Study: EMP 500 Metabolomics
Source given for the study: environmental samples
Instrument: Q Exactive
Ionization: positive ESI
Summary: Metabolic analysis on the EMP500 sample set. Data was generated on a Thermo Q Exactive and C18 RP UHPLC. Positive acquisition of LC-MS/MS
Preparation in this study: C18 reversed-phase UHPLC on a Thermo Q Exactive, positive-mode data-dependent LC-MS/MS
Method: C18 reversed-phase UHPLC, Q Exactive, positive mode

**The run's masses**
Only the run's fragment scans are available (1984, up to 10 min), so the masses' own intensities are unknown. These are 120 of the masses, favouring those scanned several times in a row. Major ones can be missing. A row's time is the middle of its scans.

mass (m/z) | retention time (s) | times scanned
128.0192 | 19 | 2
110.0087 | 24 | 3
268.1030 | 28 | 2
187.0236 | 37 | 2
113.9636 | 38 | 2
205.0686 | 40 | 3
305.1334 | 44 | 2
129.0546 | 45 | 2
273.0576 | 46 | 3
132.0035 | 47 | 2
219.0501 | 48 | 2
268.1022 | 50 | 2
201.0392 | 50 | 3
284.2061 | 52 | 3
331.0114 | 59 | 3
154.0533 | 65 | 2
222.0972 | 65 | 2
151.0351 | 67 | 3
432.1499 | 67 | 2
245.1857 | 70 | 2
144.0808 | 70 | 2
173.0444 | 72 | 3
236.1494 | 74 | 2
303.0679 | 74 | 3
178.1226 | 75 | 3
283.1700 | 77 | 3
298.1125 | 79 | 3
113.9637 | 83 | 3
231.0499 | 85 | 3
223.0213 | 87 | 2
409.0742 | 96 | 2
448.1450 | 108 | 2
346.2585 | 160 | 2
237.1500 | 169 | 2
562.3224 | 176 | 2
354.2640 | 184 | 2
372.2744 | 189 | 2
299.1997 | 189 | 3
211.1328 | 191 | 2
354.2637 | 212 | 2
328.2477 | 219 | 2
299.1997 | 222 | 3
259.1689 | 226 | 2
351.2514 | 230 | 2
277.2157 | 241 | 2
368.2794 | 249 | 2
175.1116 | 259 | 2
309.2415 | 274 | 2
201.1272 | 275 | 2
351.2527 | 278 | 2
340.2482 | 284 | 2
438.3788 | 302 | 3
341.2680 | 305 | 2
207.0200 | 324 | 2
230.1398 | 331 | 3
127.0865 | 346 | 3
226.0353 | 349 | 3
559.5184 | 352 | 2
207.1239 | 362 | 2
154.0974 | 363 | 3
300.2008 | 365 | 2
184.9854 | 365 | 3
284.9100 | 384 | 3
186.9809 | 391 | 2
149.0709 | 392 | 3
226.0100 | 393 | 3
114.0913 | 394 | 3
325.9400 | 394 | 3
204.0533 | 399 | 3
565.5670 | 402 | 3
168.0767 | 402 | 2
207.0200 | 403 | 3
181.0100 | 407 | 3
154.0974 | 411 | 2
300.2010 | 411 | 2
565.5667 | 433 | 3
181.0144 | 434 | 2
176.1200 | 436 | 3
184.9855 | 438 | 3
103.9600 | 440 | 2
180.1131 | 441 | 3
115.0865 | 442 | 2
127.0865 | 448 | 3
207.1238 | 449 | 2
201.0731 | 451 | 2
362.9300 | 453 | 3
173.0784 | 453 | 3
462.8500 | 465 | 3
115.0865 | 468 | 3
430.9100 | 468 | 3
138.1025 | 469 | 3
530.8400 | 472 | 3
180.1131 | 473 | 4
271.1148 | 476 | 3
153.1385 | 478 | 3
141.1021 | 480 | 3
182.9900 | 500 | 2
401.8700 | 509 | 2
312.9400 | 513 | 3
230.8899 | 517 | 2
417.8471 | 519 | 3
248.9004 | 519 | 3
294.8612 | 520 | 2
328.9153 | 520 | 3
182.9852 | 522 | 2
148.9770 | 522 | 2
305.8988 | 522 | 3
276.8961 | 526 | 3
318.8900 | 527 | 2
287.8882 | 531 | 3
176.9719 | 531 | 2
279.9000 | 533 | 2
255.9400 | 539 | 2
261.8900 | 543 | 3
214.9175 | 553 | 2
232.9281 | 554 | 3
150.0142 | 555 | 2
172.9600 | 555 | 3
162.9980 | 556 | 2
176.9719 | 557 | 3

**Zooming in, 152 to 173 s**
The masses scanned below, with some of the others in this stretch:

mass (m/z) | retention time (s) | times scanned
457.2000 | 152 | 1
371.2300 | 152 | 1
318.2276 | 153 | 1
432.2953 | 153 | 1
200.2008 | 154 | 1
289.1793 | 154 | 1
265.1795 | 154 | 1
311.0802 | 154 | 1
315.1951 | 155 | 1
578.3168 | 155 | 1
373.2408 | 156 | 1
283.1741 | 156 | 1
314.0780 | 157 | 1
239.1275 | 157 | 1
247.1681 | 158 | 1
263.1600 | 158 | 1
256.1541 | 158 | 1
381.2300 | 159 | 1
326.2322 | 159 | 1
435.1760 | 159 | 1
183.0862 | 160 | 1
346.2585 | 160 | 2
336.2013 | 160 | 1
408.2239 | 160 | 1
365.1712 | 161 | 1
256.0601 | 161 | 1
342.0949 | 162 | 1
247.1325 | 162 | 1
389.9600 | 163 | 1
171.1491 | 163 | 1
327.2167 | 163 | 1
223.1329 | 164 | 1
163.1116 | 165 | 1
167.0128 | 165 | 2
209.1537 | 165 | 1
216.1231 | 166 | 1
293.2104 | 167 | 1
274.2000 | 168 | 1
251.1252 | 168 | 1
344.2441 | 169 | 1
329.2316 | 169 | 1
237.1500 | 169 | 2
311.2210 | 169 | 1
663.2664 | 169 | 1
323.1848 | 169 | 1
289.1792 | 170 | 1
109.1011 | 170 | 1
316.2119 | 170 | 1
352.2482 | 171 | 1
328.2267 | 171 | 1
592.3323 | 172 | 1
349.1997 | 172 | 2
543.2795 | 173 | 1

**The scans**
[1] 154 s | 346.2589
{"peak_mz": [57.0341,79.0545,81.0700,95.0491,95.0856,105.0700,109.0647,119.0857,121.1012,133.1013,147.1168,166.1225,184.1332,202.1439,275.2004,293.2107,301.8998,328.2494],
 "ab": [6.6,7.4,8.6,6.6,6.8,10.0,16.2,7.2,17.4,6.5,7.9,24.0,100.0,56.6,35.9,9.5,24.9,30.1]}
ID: Ion formula probably C18H36NO5+. Confidence 0.88.
Fragment ions: 57.0341 C3H5O+; 79.0545 C6H7+; 81.0700 C6H9+; 95.0491 C6H7O+; 95.0856 C7H11+; 105.0700 C8H9+; 109.0647 C7H9O+; 119.0857 C9H11+; 121.1012 C9H13+; 133.1013 C10H13+; 147.1168 C11H15+; 166.1225 C10H16NO+; 184.1332 C10H18NO2+ (loss of C8H18O3); 202.1439 C10H20NO3+ (loss of C8H16O2); 275.2004 C18H27O2+; 293.2107 C18H29O3+ (loss of 2 H2O + NH3); 328.2494 C18H34NO4+ (loss of H2O)

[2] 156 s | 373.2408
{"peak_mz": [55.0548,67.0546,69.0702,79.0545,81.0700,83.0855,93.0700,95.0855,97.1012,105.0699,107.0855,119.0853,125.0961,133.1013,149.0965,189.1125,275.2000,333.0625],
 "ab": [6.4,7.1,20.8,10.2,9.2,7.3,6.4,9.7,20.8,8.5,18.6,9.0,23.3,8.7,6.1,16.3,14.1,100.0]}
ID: Low-mass fragments fit 149.0965 C10H13O+, 133.1013 C10H13+, 119.0853 C9H11+, 107.0855 C8H11+, 105.0699 C8H9+, 97.1012 C7H13+, 95.0855 C7H11+, 93.0700 C7H9+, 83.0855 C6H11+, 81.0700 C6H9+, 79.0545 C6H7+, 69.0702 C5H9+, 67.0546 C5H7+, 55.0548 C4H7+.

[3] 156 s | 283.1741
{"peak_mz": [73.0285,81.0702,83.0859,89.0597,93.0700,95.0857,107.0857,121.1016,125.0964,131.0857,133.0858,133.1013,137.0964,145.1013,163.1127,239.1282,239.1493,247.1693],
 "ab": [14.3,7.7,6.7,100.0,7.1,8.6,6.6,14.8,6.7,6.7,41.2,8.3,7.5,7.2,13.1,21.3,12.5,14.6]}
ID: [M+H]+ of C12H26O7, probably Hexaethylene glycol, OCCOCCOCCOCCOCCOCCO. Confidence 0.79.
Fragment ions: 73.0285 C3H5O2+; 81.0702 C6H9+; 83.0859 C6H11+; 89.0597 C4H9O2+ (loss of C8H18O5); 93.0700 C7H9+; 95.0857 C7H11+; 107.0857 C8H11+; 121.1016 C9H13+; 125.0964 C8H13O+; 131.0857 C10H11+; 133.0858 C6H13O3+ (loss of C6H14O4); 133.1013 C10H13+; 137.0964 C9H13O+; 145.1013 C11H13+; 163.1127 C11H15O+; 239.1493 C10H23O6+ (loss of C2H4O)
Candidates for C12H26O7 [M+H]+, with the chance of each: 0.79 Hexaethylene glycol, OCCOCCOCCOCCOCCOCCO; 0.21 something else

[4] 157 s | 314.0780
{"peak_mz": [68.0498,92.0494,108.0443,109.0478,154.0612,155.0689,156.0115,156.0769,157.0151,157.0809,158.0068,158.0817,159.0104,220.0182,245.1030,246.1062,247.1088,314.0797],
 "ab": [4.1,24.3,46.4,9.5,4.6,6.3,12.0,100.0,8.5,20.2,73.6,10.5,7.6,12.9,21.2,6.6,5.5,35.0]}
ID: Ion formula probably C18H13NNaO3+. Another ion of the same compound would help confirm this.

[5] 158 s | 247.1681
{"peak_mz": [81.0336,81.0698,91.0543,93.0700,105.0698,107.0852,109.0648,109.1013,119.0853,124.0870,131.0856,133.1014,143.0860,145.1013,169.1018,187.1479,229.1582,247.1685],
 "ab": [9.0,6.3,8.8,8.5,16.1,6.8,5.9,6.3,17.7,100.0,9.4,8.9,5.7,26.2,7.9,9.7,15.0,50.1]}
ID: Composition C16H23O2+; not identified further.

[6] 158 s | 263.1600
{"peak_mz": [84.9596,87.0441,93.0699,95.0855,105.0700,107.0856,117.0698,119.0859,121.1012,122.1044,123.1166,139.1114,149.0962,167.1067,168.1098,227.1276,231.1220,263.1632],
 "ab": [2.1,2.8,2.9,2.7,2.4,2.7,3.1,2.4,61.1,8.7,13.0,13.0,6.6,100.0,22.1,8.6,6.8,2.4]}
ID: Ion formula probably C14H24NaO3+. The call may need more than this one scan. Confidence 0.62.
Fragment ions: 121.1012 C9H13+ (loss of C5H11NaO3); 123.1166 C9H15+ (loss of C5H9NaO3); 139.1114 C9H15O+ (loss of C5H9NaO2); 149.0962 C10H13O+; 167.1067 C10H15O2+ (loss of C4H9NaO); 263.1632 precursor

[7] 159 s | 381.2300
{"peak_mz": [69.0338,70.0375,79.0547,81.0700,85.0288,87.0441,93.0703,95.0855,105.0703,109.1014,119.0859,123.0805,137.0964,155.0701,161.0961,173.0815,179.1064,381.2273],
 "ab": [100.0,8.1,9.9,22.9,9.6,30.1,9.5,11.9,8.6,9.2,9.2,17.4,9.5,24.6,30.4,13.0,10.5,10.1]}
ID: The ion is best explained as C18H37O6S+.
Fragment ions: 69.0338 C4H5O+; 79.0547 C6H7+; 81.0700 C6H9+; 85.0288 C4H5O2+; 87.0441 C4H7O2+; 93.0703 C7H9+; 95.0855 C7H11+; 105.0703 C8H9+; 109.1014 C8H13+; 119.0859 C9H11+; 123.0805 C8H11O+; 137.0964 C9H13O+; 155.0701 C8H11O3+; 161.0961 C11H13O+; 173.0815 C8H13O4+; 179.1064 C11H15O2+; 381.2273 precursor

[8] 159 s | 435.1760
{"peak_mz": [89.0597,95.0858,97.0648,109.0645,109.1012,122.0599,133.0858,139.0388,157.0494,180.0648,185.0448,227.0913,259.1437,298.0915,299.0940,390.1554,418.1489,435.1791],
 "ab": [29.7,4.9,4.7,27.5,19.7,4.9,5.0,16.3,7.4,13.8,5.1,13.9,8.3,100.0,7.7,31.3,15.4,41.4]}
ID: Losses from the precursor: NH3 to 418.1489, CH3NO to 390.1554. Ranked ion formulas (unconfirmed): C21H27N2O8+ 0.86. Assuming C21H27N2O8+: peaks explained: 418.1489 C21H24NO8+, 390.1554 C20H24NO7+, 298.0915 C13H16NO7+, 259.1437 C15H19N2O2+, 227.0913 C11H15O5+, 185.0448 C8H9O5+, 180.0648 C9H10NO3+, 157.0494 C7H9O4+, 139.0388 C7H7O3+, 133.0858 C6H13O3+, 122.0599 C7H8NO+, 109.1012 C8H13+, 109.0645 C7H9O+, 97.0648 C6H9O+, 95.0858 C7H11+, 89.0597 C4H9O2+.

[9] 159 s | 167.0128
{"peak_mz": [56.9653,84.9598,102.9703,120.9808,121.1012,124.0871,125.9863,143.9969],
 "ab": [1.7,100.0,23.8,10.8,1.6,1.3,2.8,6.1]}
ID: Reads as inorganic or metal-containing ion. Confidence 0.80.

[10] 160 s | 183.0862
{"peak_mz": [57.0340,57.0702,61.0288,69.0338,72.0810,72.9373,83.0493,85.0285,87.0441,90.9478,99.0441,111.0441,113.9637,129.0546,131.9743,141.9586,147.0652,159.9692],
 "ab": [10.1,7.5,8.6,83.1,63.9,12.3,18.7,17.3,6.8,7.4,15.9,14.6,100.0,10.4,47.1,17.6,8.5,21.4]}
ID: Likely formula C6H14O6 ([M+H]+, ion C6H15O6+). Much of the strong signal is not assigned to this ion.

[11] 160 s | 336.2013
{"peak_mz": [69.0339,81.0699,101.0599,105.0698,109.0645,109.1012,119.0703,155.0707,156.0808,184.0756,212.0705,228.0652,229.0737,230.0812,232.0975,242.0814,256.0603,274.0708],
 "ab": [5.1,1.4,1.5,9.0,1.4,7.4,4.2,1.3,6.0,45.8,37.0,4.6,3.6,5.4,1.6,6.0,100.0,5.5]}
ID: Low-mass fragments fit 109.1012 C8H13+, 105.0698 C8H9+, 69.0339 C4H5O+.

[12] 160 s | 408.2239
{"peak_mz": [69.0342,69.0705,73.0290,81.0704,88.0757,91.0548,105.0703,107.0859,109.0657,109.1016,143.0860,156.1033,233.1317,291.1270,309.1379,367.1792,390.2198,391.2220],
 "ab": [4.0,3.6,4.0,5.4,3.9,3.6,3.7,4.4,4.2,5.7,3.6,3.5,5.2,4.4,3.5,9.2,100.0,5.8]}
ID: Ion formula probably C18H34NO9+. A better scan would help confirm this. Much of the strong signal is not assigned to this ion.

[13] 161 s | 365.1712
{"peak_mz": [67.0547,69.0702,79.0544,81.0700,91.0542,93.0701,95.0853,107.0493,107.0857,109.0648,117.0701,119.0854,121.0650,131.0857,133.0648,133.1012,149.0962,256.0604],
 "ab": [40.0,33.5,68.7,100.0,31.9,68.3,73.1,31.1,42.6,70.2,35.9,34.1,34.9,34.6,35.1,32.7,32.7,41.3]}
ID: Low-mass fragments fit 149.0962 C10H13O+, 133.1012 C10H13+, 131.0857 C10H11+, 121.0650 C8H9O+, 119.0854 C9H11+, 117.0701 C9H9+, 107.0857 C8H11+, 107.0493 C7H7O+, 95.0853 C7H11+, 93.0701 C7H9+, 91.0542 C7H7+, 81.0700 C6H9+, 79.0544 C6H7+, 69.0702 C5H9+, 67.0547 C5H7+. Commonly read as 91.0542 (benzyl or tropylium), though other structures fit. Ranked ion formulas (unconfirmed): C16H30O7P+ 0.45.

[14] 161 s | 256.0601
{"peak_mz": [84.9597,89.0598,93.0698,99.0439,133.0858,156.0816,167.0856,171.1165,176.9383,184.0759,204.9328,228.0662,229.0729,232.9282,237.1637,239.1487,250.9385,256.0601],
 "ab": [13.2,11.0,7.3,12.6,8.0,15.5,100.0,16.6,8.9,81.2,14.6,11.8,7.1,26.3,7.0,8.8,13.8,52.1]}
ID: Losses from the precursor: CO to 228.0662. Low-mass fragments fit 156.0816 C11H10N+, 89.0598 C4H9O2+.

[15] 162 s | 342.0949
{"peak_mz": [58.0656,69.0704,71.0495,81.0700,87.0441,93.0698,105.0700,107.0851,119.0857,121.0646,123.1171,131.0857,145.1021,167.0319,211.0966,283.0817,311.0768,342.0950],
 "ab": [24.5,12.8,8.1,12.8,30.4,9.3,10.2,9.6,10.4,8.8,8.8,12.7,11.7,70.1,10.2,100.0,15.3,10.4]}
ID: Low-mass fragments fit 131.0857 C10H11+, 123.1171 C9H15+, 119.0857 C9H11+, 107.0851 C8H11+, 105.0700 C8H9+, 93.0698 C7H9+, 87.0441 C4H7O2+, 81.0700 C6H9+, 71.0495 C4H7O+, 69.0704 C5H9+, 58.0656 C3H8N+. Ranked ion formulas (unconfirmed): C16H17NNaO6+ 0.09.

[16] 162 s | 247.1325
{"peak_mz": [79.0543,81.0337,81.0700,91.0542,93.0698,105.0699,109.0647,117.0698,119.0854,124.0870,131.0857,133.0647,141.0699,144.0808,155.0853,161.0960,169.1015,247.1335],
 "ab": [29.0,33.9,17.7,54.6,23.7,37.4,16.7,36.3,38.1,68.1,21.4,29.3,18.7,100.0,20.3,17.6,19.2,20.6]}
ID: Composition C15H19O3+; not identified further. Confidence 1.00.
Fragment ions: 79.0543 C6H7+ (loss of C9H12O3); 81.0337 C5H5O+ (loss of C10H14O2); 81.0700 C6H9+ (loss of C9H10O3); 91.0542 C7H7+ (loss of C8H12O3); 93.0698 C7H9+ (loss of C8H10O3); 105.0699 C8H9+ (loss of C7H10O3); 109.0647 C7H9O+ (loss of C8H10O2); 117.0698 C9H9+ (loss of C6H10O3); 119.0854 C9H11+ (loss of C6H8O3); 131.0857 C10H11+ (loss of C5H8O3); 133.0647 C9H9O+ (loss of C6H10O2); 141.0699 C11H9+ (loss of C4H10O3); 155.0853 C12H11+ (loss of C3H8O3); 161.0960 C11H13O+ (loss of C4H6O2); 169.1015 C13H13+ (loss of C2H6O3); 247.1335 precursor

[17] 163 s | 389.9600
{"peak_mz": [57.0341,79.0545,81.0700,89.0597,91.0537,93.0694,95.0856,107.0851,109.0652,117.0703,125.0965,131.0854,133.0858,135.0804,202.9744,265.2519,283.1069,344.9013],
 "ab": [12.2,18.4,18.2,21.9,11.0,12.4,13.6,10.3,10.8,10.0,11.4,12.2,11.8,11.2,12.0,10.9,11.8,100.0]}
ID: Low-mass fragments fit 131.0854 C10H11+, 125.0965 C8H13O+, 117.0703 C9H9+, 109.0652 C7H9O+, 107.0851 C8H11+, 95.0856 C7H11+, 93.0694 C7H9+, 91.0537 C7H7+, 89.0597 C4H9O2+, 81.0700 C6H9+, 79.0545 C6H7+, 57.0341 C3H5O+. Commonly read as 89.0597 (polyethylene glycol unit), though other structures fit.

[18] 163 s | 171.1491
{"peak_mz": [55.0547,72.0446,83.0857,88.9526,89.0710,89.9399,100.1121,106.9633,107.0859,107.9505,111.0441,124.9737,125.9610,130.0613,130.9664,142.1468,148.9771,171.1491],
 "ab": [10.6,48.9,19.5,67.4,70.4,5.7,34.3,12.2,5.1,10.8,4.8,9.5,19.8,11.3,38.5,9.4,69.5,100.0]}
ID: Likely formula C9H18N2O ([M+H]+, ion C9H19N2O+).

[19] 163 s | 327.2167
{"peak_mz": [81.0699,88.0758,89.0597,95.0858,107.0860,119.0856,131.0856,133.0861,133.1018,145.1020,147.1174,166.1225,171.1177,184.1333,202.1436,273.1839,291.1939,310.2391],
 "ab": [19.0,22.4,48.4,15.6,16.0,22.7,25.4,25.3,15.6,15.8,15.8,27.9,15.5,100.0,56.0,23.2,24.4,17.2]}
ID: Likely formula C18H30O5 ([M+H]+, ion C18H31O5+). A better scan would help confirm this. Confidence 0.71.
Fragment ions: 81.0699 C6H9+; 95.0858 C7H11+; 107.0860 C8H11+; 119.0856 C9H11+; 131.0856 C10H11+; 133.1018 C10H13+ (loss of C8H18O5); 145.1020 C11H13+; 147.1174 C11H15+ (loss of C7H16O5); 171.1177 C13H15+; 273.1839 C18H25O2+ (loss of 3 H2O)

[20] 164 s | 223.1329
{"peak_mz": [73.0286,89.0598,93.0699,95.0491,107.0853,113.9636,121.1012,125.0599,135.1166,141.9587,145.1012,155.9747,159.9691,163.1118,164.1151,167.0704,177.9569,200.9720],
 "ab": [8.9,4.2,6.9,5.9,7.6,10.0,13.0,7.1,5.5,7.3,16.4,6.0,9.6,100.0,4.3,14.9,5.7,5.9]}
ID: Likely formula C13H18O3 ([M+H]+, ion C13H19O3+). Confidence 0.76.
Fragment ions: 73.0286 C3H5O2+ (loss of C10H14O); 93.0699 C7H9+ (loss of C6H10O3); 95.0491 C6H7O+ (loss of C7H12O2); 107.0853 C8H11+ (loss of C5H8O3); 121.1012 C9H13+ (loss of C4H6O3); 125.0599 C7H9O2+ (loss of C6H10O); 135.1166 C10H15+ (loss of C3H4O3); 145.1012 C11H13+ (loss of C2H6O3); 163.1118 C11H15O+ (loss of C2H4O2); 167.0704 C9H11O3+ (loss of C4H8)

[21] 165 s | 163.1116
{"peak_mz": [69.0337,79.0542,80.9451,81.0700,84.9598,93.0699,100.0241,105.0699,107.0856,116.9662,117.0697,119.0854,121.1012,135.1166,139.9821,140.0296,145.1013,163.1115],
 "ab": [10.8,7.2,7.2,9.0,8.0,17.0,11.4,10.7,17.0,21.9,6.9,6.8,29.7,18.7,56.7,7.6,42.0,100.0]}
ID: Composition C11H15O+; not identified further. Confidence 1.00.
Fragment ions: 69.0337 C4H5O+ (loss of C7H10); 79.0542 C6H7+ (loss of C5H8O); 81.0700 C6H9+ (loss of C5H6O); 93.0699 C7H9+ (loss of C4H6O); 105.0699 C8H9+ (loss of C3H6O); 107.0856 C8H11+ (loss of C3H4O); 117.0697 C9H9+ (loss of C2H6O); 119.0854 C9H11+ (loss of C2H4O); 121.1012 C9H13+ (loss of C2H2O); 135.1166 C10H15+ (loss of CO); 145.1013 C11H13+ (loss of H2O); 163.1115 precursor

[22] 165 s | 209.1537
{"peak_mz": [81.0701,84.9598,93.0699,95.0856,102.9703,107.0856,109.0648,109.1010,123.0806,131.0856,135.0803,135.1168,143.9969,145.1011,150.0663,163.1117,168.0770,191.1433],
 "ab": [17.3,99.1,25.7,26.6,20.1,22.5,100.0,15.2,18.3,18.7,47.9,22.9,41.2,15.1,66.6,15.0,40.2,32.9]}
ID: Likely formula C13H20O2 ([M+H]+, ion C13H21O2+). Confidence 0.76.
Fragment ions: 81.0701 C6H9+ (loss of C7H12O2); 93.0699 C7H9+ (loss of C6H12O2); 95.0856 C7H11+ (loss of C6H10O2); 107.0856 C8H11+ (loss of C5H10O2); 109.0648 C7H9O+ (loss of C6H12O); 109.1010 C8H13+ (loss of C5H8O2); 123.0806 C8H11O+ (loss of C5H10O); 131.0856 C10H11+; 135.0803 C9H11O+ (loss of C4H10O); 135.1168 C10H15+ (loss of C3H6O2); 145.1011 C11H13+; 163.1117 C11H15O+ (loss of C2H6O); 191.1433 C13H19O+ (loss of H2O)

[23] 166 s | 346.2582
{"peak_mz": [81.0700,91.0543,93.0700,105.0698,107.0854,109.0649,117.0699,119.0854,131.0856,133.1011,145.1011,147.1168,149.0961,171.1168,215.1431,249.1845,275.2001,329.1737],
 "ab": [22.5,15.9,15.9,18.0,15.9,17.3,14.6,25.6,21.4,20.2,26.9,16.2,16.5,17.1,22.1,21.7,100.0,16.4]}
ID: Likely formula C18H32O5 ([M+NH4]+, ion C18H36NO5+). Confidence 0.93. Likely class: Fatty Acyls.
Fragment ions: 81.0700 C6H9+; 91.0543 C7H7+; 93.0700 C7H9+; 105.0698 C8H9+; 107.0854 C8H11+; 109.0649 C7H9O+; 117.0699 C9H9+; 119.0854 C9H11+; 131.0856 C10H11+; 133.1011 C10H13+; 145.1011 C11H13+; 147.1168 C11H15+; 149.0961 C10H13O+; 171.1168 C13H15+; 215.1431 C15H19O+; 249.1845 C16H25O2+; 275.2001 C18H27O2+
Candidates for C18H32O5 [M+NH4]+, with the chance of each: 0.12 9-epi-9-F1t-PhytoP, CCC1C(O)CC(O)C1C=CC(O)CCCCCCCC(=O)O; 0.88 something else

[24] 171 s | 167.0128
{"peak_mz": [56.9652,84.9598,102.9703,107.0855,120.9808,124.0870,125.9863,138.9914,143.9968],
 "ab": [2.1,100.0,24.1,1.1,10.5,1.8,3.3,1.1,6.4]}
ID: Reads as inorganic or metal-containing ion. Confidence 0.80.

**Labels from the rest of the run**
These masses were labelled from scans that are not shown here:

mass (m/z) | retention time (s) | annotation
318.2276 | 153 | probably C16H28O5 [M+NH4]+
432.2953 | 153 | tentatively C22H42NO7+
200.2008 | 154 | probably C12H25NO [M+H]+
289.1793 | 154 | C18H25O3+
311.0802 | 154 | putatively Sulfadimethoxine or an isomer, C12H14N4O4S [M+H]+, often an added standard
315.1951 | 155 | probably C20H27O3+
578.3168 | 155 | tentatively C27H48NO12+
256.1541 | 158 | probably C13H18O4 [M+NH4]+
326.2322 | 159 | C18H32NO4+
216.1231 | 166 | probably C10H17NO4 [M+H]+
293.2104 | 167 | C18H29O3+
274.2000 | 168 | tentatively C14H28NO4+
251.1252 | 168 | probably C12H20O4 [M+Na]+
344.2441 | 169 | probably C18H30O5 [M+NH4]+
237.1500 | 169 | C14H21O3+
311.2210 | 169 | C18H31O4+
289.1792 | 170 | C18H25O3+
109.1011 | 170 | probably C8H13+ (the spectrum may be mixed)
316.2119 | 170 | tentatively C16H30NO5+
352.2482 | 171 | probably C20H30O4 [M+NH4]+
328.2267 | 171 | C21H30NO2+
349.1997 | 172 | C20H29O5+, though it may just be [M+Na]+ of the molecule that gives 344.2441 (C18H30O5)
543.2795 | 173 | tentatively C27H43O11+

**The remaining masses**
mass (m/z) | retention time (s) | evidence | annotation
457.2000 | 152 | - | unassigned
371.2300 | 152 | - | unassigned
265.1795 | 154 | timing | probably [M+H-2H2O]+ of the molecule that gives 318.2276 (C16H28O5)
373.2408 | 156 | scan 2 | unassigned
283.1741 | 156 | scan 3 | likely Hexaethylene glycol, C12H26O7 [M+H]+, usually a lab contaminant
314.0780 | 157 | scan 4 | tentatively C18H13NNaO3+
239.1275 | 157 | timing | probably [M+H]+ of the molecule that gives 256.1541 (C13H18O4)
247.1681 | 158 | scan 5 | probably C16H23O2+
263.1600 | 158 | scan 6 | tentatively C14H24NaO3+
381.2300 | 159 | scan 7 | C18H37O6S+
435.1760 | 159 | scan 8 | unassigned
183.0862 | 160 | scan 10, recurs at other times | probably C6H14O6 [M+H]+ (the spectrum may be mixed) (perhaps background, or a peak's tail)
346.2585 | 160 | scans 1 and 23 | probably C18H32O5 [M+NH4]+
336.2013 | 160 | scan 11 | unassigned
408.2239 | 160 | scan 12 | tentatively C18H34NO9+ (the spectrum may be mixed)
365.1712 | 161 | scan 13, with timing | probably [M+K]+ of the molecule that gives 327.2167 (C18H30O5)
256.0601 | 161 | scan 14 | unassigned
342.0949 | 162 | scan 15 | unassigned
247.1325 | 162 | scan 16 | C15H19O3+
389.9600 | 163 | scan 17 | unassigned
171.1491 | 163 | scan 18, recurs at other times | probably C9H18N2O [M+H]+ (perhaps background, or a peak's tail)
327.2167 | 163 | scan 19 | probably C18H30O5 [M+H]+
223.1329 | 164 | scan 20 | probably C13H18O3 [M+H]+
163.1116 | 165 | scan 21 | C11H15O+
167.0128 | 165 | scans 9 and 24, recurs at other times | probably an inorganic or metal-containing ion (perhaps background, or a peak's tail)
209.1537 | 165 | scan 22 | probably C13H20O2 [M+H]+
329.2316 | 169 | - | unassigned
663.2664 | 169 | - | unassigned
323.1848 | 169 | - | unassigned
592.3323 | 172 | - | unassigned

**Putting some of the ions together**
- At 153 s, 2 masses probably come from one molecule, C16H28O5: 318.2276 [M+NH4]+ and 265.1795 [M+H-2H2O]+.
- At 158 s, 2 masses probably come from one molecule, C13H18O4: 256.1541 [M+NH4]+ and 239.1275 [M+H]+.
- At 163 s, 2 masses probably come from one molecule, C18H30O5: 327.2167 [M+H]+ and 365.1712 [M+K]+.